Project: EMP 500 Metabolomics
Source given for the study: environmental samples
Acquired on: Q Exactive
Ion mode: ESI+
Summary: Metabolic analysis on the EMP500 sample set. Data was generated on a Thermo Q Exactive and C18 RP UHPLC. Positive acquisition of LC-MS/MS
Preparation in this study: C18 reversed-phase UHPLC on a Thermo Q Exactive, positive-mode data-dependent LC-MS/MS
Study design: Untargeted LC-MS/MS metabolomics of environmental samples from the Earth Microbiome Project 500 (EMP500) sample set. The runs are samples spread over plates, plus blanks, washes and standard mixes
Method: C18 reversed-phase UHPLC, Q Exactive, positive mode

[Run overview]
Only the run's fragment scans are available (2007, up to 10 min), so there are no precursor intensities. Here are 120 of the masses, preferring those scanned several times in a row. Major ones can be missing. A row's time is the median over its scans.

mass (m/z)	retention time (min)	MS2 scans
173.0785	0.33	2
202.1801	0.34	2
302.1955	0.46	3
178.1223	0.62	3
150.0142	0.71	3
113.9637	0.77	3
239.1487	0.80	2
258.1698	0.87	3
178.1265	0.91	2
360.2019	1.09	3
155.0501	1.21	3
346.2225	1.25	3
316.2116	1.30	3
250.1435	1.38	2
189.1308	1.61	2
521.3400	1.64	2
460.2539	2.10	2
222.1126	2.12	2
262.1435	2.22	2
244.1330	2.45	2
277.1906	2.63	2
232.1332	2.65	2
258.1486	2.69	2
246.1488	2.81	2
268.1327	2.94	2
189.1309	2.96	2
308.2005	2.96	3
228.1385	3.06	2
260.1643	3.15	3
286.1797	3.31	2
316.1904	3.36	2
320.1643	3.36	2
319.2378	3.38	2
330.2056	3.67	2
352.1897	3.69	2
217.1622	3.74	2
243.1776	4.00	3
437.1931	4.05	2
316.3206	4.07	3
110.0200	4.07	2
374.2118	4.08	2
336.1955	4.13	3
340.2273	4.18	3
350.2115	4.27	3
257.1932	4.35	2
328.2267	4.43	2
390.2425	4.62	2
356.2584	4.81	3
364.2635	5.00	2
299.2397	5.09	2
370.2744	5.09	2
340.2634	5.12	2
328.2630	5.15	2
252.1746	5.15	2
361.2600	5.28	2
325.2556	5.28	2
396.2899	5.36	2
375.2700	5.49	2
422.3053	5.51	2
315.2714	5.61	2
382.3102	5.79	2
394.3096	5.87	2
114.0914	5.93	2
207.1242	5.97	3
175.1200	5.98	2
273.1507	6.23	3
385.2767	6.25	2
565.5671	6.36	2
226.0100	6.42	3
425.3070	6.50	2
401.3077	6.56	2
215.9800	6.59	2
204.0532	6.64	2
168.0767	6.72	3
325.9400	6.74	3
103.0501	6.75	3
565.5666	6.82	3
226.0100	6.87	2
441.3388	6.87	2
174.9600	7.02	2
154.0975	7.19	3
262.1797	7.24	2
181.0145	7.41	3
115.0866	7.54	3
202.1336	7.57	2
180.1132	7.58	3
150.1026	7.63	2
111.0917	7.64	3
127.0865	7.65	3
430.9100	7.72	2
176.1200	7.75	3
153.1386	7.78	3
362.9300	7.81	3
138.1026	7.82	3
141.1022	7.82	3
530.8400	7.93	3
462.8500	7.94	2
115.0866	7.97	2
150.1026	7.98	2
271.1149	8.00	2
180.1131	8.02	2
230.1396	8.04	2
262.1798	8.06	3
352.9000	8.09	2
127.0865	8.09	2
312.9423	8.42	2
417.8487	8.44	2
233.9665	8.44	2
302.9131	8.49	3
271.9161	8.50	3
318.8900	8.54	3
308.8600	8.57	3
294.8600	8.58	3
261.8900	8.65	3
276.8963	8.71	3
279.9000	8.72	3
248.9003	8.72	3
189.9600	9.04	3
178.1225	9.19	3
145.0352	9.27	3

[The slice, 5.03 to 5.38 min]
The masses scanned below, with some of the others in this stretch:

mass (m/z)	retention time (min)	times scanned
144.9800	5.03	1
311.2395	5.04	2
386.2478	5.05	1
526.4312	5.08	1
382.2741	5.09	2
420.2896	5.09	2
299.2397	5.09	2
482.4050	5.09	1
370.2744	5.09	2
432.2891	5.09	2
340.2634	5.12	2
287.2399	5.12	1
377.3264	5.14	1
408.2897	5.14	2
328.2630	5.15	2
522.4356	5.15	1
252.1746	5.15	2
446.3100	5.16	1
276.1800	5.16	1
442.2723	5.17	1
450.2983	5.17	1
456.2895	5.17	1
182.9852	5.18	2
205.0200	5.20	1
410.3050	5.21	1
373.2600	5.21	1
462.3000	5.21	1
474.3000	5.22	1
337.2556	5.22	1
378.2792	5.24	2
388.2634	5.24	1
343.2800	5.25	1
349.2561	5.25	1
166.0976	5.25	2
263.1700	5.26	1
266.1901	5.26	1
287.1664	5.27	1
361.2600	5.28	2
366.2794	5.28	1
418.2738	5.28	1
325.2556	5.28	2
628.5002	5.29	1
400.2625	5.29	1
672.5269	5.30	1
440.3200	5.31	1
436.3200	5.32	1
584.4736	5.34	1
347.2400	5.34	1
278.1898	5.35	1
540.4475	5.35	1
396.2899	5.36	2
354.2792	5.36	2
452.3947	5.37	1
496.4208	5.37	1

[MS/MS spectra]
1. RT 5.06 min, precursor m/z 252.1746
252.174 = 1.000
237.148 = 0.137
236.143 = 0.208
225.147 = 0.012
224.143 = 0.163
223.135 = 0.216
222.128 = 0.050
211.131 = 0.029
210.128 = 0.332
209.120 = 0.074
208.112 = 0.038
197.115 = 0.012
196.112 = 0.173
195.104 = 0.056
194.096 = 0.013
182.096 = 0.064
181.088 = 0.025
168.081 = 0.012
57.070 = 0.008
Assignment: Ion C18H22N+, likely [M+H]+ of C18H21N; structure open. Estimated probability 0.94.
Peak formulas, by exact mass: m/z 252.174 C18H22N+ precursor | m/z 236.143 C17H18N+ loss of CH4 | m/z 224.143 C16H18N+ loss of C2H4 | m/z 223.135 C16H17N+• | m/z 222.128 C16H16N+ loss of C2H6 | m/z 210.128 C15H16N+ loss of C3H6 | m/z 209.120 C15H15N+• | m/z 208.112 C15H14N+ loss of C3H8 | m/z 196.112 C14H14N+ loss of C4H8 | m/z 195.104 C14H13N+• | m/z 194.096 C14H12N+ loss of C4H10 | m/z 182.096 C13H12N+ loss of C5H10

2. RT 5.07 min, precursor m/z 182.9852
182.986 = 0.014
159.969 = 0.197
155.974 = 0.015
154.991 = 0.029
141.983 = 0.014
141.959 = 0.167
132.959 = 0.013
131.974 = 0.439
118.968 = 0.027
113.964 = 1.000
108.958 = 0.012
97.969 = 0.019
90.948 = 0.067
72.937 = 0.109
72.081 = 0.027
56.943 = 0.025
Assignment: Likely inorganic or metal-containing ion. Estimated probability 0.80.

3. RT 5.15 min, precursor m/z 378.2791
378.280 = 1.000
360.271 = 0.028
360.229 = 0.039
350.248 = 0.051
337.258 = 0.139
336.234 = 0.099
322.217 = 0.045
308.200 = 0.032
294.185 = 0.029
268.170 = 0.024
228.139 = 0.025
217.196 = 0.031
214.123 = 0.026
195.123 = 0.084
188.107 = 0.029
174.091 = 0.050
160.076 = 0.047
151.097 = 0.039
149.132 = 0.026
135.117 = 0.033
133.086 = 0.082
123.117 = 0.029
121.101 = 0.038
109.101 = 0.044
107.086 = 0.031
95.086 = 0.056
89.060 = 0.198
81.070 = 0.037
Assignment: Ion formula probably C26H36NO+. Estimated probability 0.56.
Peak formulas, by exact mass: m/z 378.280 C26H36NO+ precursor | m/z 350.248 C24H32NO+ loss of C2H4 | m/z 336.234 C23H30NO+ loss of C3H6 | m/z 322.217 C22H28NO+ loss of C4H8 | m/z 308.200 C21H26NO+ loss of C5H10 | m/z 294.185 C20H24NO+ loss of C6H12 | m/z 268.170 C18H22NO+ | m/z 228.139 C15H18NO+ | m/z 217.196 C16H25+ | m/z 214.123 C14H16NO+ | m/z 188.107 C12H14NO+ | m/z 174.091 C11H12NO+ | m/z 160.076 C10H10NO+ | m/z 149.132 C11H17+ | m/z 135.117 C10H15+ | m/z 123.117 C9H15+ | m/z 121.101 C9H13+ | m/z 109.101 C8H13+ | m/z 107.086 C8H11+ | m/z 95.086 C7H11+ | m/z 81.070 C6H9+

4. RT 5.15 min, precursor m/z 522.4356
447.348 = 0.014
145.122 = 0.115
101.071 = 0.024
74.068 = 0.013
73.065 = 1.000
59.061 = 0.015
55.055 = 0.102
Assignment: Ion formula probably C28H60NO7+. This ion alone may not settle the call. Estimated probability 0.64.
Peak formulas, by exact mass: m/z 145.122 C8H17O2+ | m/z 73.065 C4H9O+ | m/z 55.055 C4H7+

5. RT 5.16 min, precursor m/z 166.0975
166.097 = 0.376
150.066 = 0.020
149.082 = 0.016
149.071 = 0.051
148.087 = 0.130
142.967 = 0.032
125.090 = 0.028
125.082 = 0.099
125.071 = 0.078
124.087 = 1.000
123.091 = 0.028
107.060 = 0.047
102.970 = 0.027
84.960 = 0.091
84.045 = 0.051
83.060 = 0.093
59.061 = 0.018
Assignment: Ion C8H12N3O+, likely [M+H]+ of C8H11N3O; structure open. Estimated probability 0.88.
Peak formulas, by exact mass: m/z 166.097 C8H12N3O+ precursor | m/z 149.071 C8H9N2O+ loss of NH3 | m/z 148.087 C8H10N3+ loss of H2O | m/z 125.071 C6H9N2O+ loss of C2H3N | m/z 124.087 C6H10N3+ loss of C2H2O | m/z 107.060 C6H7N2+ loss of C2H5NO | m/z 84.045 C4H6NO+ loss of C4H6N2 | m/z 83.060 C4H7N2+ loss of C4H5NO
Ranked candidates for C8H11N3O [M+H]+: N-(2,5-dimethylpyrimidin-4-yl)acetamide, CC(=O)Nc1nc(C)ncc1C (in silico) 0.09 | CC(=O)Nc1cnc(C)nc1C (in silico) 0.04 | CC(=O)Nc1nc(C)cnc1C (in silico) 0.04 | not listed 0.83

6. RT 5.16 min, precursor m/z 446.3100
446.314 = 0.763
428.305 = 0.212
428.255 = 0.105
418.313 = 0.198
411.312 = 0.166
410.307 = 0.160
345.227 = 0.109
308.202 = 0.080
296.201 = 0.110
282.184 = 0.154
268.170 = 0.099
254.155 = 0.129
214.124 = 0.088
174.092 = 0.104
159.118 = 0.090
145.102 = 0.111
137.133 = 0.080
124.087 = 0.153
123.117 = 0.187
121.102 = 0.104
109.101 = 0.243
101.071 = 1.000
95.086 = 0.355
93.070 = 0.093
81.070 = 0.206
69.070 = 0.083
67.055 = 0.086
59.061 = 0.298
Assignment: Ion formula probably C23H44NO7+. A better scan would help confirm this.

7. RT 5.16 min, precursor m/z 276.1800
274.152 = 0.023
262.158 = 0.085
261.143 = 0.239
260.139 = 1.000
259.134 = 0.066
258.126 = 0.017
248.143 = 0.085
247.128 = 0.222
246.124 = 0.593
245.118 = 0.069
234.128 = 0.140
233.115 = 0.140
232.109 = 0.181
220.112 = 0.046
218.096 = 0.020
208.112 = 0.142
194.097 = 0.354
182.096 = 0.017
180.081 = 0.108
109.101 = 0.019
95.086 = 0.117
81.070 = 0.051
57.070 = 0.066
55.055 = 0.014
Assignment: Fragments with one fitting formula: 95.086 C7H11+, 81.070 C6H9+, 57.070 C4H9+. No formula scored well. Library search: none.

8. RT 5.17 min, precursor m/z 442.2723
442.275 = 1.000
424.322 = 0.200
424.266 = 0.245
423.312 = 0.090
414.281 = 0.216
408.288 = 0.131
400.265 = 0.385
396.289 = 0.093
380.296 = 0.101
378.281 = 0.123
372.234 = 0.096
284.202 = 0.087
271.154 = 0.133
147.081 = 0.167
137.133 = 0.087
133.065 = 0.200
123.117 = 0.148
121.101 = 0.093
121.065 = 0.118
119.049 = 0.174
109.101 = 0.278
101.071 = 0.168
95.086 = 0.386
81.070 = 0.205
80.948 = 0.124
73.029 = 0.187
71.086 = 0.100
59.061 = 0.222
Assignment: Fragments with one fitting formula: 137.133 C10H17+, 123.117 C9H15+, 121.101 C9H13+, 121.065 C8H9O+, 109.101 C8H13+, 101.071 C4H9N2O+, 95.086 C7H11+, 81.070 C6H9+, 73.029 C3H5O2+, 71.086 C5H11+, 59.061 C2H7N2+. Candidate ion formulas, none certain: C30H36NO2+, score 0.37. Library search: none.

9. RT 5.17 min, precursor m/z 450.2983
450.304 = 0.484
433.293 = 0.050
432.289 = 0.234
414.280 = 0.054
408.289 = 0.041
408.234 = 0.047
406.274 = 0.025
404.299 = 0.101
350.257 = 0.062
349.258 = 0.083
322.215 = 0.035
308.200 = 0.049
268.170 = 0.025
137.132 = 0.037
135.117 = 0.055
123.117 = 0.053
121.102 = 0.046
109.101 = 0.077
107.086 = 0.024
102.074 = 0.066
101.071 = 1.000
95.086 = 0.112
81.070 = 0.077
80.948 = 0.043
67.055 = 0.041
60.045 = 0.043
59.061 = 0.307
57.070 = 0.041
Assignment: Neutral losses: H2O to 432.289. Fragments with one fitting formula: 135.117 C10H15+, 123.117 C9H15+, 109.101 C8H13+, 101.071 C4H9N2O+, 95.086 C7H11+, 81.070 C6H9+, 59.061 C2H7N2+. Candidate ion formulas, none certain: C25H36N7O+, score 0.08. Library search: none.

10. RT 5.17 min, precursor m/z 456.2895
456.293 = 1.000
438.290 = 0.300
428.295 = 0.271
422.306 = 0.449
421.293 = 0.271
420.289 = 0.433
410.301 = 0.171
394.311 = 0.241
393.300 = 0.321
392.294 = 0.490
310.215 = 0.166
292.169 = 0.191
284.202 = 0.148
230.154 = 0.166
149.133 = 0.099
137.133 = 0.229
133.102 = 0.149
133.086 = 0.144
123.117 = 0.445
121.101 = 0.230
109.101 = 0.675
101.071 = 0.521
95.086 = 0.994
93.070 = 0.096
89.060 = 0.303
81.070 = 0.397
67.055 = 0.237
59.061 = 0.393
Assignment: Neutral losses: CO to 428.295. Fragments with one fitting formula: 149.133 C11H17+, 137.133 C10H17+, 133.102 C10H13+, 133.086 C6H13O3+, 123.117 C9H15+, 121.101 C9H13+, 109.101 C8H13+, 101.071 C4H9N2O+, 95.086 C7H11+, 93.070 C7H9+, 89.060 C4H9O2+, 81.070 C6H9+, 67.055 C5H7+, 59.061 C2H7N2+. No formula scored well. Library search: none.

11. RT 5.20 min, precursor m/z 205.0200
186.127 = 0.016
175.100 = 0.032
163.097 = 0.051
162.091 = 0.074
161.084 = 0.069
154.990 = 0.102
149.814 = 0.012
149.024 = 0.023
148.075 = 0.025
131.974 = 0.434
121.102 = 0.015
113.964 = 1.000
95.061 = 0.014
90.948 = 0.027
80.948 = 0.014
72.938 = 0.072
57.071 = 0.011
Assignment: Likely inorganic or metal-containing ion. Estimated probability 0.80.

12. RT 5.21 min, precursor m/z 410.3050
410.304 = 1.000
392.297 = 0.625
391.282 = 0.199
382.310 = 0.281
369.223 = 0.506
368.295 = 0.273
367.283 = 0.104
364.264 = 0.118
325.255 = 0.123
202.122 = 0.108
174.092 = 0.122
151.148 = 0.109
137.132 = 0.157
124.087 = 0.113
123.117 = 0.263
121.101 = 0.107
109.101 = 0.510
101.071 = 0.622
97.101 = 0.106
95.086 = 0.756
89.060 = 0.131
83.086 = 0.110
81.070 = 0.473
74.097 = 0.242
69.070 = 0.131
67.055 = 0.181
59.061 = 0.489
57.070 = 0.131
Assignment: Ion formula probably C27H40NO2+. Estimated probability 0.81.
Peak formulas, by exact mass: m/z 410.304 C27H40NO2+ precursor | m/z 392.297 C27H38NO+ loss of H2O | m/z 382.310 C26H40NO+ loss of CO | m/z 368.295 C25H38NO+ loss of C2H2O | m/z 364.264 C25H34NO+ loss of C2H6O | m/z 202.122 C13H16NO+ | m/z 174.092 C11H12NO+ | m/z 151.148 C11H19+ | m/z 137.132 C10H17+ | m/z 123.117 C9H15+ | m/z 121.101 C9H13+ | m/z 109.101 C8H13+ | m/z 97.101 C7H13+ | m/z 95.086 C7H11+ | m/z 83.086 C6H11+ | m/z 81.070 C6H9+ | m/z 74.097 C4H12N+ | m/z 69.070 C5H9+ | m/z 67.055 C5H7+ | m/z 57.070 C4H9+

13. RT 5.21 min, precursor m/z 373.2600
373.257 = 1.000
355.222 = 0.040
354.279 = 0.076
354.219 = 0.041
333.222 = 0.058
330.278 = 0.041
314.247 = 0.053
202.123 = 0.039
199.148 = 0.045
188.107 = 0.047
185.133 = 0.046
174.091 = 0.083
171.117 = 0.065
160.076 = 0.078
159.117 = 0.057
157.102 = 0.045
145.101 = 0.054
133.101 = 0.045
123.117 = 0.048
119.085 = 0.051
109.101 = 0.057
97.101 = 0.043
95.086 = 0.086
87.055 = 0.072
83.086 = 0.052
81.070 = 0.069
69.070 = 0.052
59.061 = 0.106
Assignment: Ion formula probably C20H37O6+. A better scan would help confirm this.

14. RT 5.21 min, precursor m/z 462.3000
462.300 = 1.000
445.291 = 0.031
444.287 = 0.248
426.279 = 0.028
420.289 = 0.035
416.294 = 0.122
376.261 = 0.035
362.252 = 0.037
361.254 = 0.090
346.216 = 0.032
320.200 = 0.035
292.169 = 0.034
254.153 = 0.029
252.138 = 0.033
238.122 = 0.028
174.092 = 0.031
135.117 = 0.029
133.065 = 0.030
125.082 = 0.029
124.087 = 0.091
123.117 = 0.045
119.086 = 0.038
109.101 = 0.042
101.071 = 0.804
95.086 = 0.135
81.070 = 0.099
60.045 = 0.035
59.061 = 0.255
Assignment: Ion formula probably C30H40NO3+. A better scan would help confirm this.

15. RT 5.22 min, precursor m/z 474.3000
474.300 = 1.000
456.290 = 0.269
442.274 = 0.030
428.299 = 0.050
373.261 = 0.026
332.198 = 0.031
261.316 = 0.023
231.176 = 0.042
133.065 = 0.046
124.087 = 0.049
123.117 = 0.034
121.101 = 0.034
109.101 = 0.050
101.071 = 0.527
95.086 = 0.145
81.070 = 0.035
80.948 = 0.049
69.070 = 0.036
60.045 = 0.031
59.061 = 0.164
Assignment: Neutral losses: H2O to 456.290. Fragments with one fitting formula: 123.117 C9H15+, 121.101 C9H13+, 109.101 C8H13+, 101.071 C4H9N2O+, 95.086 C7H11+, 81.070 C6H9+, 69.070 C5H9+, 60.045 C2H6NO+, 59.061 C2H7N2+. No formula scored well. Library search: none.

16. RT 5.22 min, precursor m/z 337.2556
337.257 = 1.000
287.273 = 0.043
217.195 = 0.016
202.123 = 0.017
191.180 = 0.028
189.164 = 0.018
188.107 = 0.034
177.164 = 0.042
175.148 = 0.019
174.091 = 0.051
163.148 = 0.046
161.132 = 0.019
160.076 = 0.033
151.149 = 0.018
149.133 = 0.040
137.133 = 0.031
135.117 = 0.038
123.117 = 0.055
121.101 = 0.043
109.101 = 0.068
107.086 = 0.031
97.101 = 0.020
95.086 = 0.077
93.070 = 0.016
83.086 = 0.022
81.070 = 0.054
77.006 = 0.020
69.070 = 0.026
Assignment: Candidate ion formulas, none certain: C21H37OS+, score 0.52. Assuming C21H37OS+: assigned ions: 287.273 C21H35+, 217.195 C16H25+, 191.180 C14H23+, 189.164 C14H21+, 177.164 C13H21+, 175.148 C13H19+, 163.148 C12H19+, 161.132 C12H17+, 151.149 C11H19+, 149.133 C11H17+, 137.133 C10H17+, 135.117 C10H15+, 123.117 C9H15+, 121.101 C9H13+, 109.101 C8H13+, 107.086 C8H11+, 97.101 C7H13+, 95.086 C7H11+, 93.070 C7H9+, 83.086 C6H11+, 81.070 C6H9+, 77.006 C2H5OS+, 69.070 C5H9+. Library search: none.

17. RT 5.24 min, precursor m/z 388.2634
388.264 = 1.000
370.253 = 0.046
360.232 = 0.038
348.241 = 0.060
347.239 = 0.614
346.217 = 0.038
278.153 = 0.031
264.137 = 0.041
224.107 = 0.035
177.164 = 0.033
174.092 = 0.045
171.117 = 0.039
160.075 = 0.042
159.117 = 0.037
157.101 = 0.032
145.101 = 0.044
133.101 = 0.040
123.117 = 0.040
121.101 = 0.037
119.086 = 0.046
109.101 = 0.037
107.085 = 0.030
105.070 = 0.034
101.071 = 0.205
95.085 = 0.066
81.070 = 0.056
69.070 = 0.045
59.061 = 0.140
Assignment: Ion formula probably C27H34NO+. This ion alone may not settle the call.

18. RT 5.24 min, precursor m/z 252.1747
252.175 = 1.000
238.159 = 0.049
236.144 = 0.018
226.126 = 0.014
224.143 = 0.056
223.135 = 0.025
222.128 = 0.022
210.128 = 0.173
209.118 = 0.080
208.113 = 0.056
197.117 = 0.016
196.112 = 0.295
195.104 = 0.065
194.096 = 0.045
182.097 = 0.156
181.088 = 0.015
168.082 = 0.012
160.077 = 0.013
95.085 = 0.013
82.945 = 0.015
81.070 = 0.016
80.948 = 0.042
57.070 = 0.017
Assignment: Ion C18H22N+, likely [M+H]+ of C18H21N; structure open. Estimated probability 0.92.
Peak formulas, by exact mass: m/z 252.175 C18H22N+ precursor | m/z 238.159 C17H20N+ loss of CH2 | m/z 236.144 C17H18N+ loss of CH4 | m/z 224.143 C16H18N+ loss of C2H4 | m/z 222.128 C16H16N+ loss of C2H6 | m/z 210.128 C15H16N+ loss of C3H6 | m/z 208.113 C15H14N+ loss of C3H8 | m/z 196.112 C14H14N+ loss of C4H8 | m/z 195.104 C14H13N+• | m/z 194.096 C14H12N+ loss of C4H10 | m/z 182.097 C13H12N+ loss of C5H10 | m/z 168.082 C12H10N+ loss of C6H12 | m/z 95.085 C7H11+ | m/z 81.070 C6H9+ | m/z 57.070 C4H9+

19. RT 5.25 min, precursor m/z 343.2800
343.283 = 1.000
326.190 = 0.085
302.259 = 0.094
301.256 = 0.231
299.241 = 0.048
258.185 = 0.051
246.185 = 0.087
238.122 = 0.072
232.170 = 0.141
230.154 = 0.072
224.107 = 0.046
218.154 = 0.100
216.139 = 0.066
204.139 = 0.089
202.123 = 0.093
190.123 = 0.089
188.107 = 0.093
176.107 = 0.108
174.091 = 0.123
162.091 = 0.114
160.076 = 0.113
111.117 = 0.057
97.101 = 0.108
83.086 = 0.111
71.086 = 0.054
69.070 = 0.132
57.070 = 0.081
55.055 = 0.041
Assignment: Fragments with one fitting formula: 111.117 C8H15+, 97.101 C7H13+, 83.086 C6H11+, 71.086 C5H11+, 69.070 C5H9+, 57.070 C4H9+, 55.055 C4H7+. No formula scored well. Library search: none.

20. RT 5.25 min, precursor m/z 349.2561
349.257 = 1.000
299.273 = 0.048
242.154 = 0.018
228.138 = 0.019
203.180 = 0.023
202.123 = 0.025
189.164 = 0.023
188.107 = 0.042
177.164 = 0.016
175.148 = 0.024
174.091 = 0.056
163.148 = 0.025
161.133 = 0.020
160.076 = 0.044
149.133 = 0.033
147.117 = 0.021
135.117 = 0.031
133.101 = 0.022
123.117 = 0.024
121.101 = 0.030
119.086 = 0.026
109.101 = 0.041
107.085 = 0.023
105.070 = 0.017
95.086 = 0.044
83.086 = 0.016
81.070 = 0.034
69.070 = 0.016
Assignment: Fragments with one fitting formula: 163.148 C12H19+, 161.133 C12H17+, 149.133 C11H17+, 147.117 C11H15+, 135.117 C10H15+, 133.101 C10H13+, 123.117 C9H15+, 121.101 C9H13+, 119.086 C9H11+, 109.101 C8H13+, 107.085 C8H11+, 105.070 C8H9+, 95.086 C7H11+, 83.086 C6H11+, 81.070 C6H9+, 69.070 C5H9+. No formula scored well. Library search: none.

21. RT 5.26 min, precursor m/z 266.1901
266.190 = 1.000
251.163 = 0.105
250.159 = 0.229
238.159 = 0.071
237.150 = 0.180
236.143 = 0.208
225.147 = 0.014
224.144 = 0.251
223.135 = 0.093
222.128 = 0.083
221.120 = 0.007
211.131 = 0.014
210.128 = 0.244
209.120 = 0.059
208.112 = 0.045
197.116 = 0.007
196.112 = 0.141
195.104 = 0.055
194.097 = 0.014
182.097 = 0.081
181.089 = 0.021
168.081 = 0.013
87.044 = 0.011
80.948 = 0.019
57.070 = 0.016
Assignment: Ion C19H24N+, likely [M+H]+ of C19H23N; structure open. Estimated probability 0.92.
Peak formulas, by exact mass: m/z 266.190 C19H24N+ precursor | m/z 250.159 C18H20N+ loss of CH4 | m/z 238.159 C17H20N+ loss of C2H4 | m/z 236.143 C17H18N+ loss of C2H6 | m/z 224.144 C16H18N+ loss of C3H6 | m/z 223.135 C16H17N+• | m/z 222.128 C16H16N+ loss of C3H8 | m/z 210.128 C15H16N+ loss of C4H8 | m/z 209.120 C15H15N+• | m/z 208.112 C15H14N+ loss of C4H10 | m/z 196.112 C14H14N+ loss of C5H10 | m/z 195.104 C14H13N+• | m/z 194.097 C14H12N+ loss of C5H12 | m/z 182.097 C13H12N+ loss of C6H12 | m/z 168.081 C12H10N+ loss of C7H14 | m/z 57.070 C4H9+

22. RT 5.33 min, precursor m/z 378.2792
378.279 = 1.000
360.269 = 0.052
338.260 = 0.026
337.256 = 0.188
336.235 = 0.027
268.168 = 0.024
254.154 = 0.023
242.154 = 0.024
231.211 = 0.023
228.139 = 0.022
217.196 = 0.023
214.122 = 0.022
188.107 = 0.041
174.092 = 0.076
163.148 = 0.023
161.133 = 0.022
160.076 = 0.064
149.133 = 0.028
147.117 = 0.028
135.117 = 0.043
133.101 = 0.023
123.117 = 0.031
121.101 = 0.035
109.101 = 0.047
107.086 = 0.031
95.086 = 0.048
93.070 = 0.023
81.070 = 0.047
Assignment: Ion formula probably C26H36NO+. Estimated probability 0.56.
Peak formulas, by exact mass: m/z 378.279 C26H36NO+ precursor | m/z 360.269 C26H34N+ loss of H2O | m/z 254.154 C17H20NO+ | m/z 242.154 C16H20NO+ | m/z 231.211 C17H27+ | m/z 228.139 C15H18NO+ | m/z 217.196 C16H25+ | m/z 214.122 C14H16NO+ | m/z 188.107 C12H14NO+ | m/z 174.092 C11H12NO+ | m/z 163.148 C12H19+ | m/z 161.133 C12H17+ | m/z 160.076 C10H10NO+ | m/z 149.133 C11H17+ | m/z 147.117 C11H15+ | m/z 135.117 C10H15+ | m/z 133.101 C10H13+ | m/z 123.117 C9H15+ | m/z 121.101 C9H13+ | m/z 109.101 C8H13+ | m/z 107.086 C8H11+ | m/z 95.086 C7H11+ | m/z 93.070 C7H9+ | m/z 81.070 C6H9+

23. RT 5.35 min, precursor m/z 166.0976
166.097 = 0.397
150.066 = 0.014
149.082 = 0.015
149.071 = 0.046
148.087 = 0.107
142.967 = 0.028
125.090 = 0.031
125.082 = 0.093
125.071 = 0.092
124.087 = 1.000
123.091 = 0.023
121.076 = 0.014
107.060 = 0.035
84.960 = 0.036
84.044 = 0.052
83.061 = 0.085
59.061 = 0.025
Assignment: Ion C8H12N3O+, likely [M+H]+ of C8H11N3O; structure open. Estimated probability 0.88.
Peak formulas, by exact mass: m/z 166.097 C8H12N3O+ precursor | m/z 149.071 C8H9N2O+ loss of NH3 | m/z 148.087 C8H10N3+ loss of H2O | m/z 125.071 C6H9N2O+ loss of C2H3N | m/z 124.087 C6H10N3+ loss of C2H2O | m/z 84.044 C4H6NO+ loss of C4H6N2 | m/z 83.061 C4H7N2+ loss of C4H5NO
Ranked candidates for C8H11N3O [M+H]+: N-(2,5-dimethylpyrimidin-4-yl)acetamide, CC(=O)Nc1nc(C)ncc1C (in silico) 0.09 | CC(=O)Nc1cnc(C)nc1C (in silico) 0.04 | CC(=O)Nc1nc(C)cnc1C (in silico) 0.04 | not listed 0.83

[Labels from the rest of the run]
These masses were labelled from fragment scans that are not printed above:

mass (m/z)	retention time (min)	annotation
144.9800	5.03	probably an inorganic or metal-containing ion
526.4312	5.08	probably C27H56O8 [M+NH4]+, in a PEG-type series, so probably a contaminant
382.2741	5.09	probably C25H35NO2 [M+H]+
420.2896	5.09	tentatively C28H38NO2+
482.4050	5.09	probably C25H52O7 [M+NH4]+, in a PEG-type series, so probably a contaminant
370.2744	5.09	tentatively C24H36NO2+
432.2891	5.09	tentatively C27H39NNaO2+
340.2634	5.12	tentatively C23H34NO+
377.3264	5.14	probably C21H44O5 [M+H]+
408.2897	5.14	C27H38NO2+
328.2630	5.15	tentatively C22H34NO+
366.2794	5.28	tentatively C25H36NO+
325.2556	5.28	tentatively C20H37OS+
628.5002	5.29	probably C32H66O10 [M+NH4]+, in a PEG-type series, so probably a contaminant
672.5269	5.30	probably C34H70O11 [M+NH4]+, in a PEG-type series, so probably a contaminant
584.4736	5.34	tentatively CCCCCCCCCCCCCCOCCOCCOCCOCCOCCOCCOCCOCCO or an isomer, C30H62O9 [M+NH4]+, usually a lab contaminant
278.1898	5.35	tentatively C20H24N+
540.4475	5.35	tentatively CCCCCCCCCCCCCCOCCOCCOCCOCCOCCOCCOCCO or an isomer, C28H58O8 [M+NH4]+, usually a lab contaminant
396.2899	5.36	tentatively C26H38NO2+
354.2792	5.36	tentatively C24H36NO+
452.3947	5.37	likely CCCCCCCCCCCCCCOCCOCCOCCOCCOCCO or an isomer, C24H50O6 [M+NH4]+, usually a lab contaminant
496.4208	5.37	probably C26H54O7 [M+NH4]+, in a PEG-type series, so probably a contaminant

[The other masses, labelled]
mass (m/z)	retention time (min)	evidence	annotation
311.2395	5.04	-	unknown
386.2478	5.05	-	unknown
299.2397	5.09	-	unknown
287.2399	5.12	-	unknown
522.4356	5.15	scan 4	tentatively C28H60NO7+
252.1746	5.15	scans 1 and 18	probably C18H21N [M+H]+
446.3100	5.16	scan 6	tentatively C23H44NO7+
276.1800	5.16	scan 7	unknown
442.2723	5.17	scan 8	unknown
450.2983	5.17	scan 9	unknown
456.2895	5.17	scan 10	unknown
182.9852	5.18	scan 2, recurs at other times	probably an inorganic or metal-containing ion (perhaps background, or a peak's tail)
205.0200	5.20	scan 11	probably an inorganic or metal-containing ion
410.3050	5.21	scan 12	tentatively C27H40NO2+
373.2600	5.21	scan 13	tentatively C20H37O6+
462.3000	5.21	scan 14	tentatively C30H40NO3+
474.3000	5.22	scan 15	unknown
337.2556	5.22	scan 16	unknown
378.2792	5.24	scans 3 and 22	tentatively C26H36NO+
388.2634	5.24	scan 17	tentatively C27H34NO+
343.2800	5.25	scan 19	unknown
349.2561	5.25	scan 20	unknown
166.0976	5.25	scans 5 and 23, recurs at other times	probably C8H11N3O [M+H]+ (perhaps background, or a peak's tail)
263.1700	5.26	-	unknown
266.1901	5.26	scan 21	probably C19H23N [M+H]+
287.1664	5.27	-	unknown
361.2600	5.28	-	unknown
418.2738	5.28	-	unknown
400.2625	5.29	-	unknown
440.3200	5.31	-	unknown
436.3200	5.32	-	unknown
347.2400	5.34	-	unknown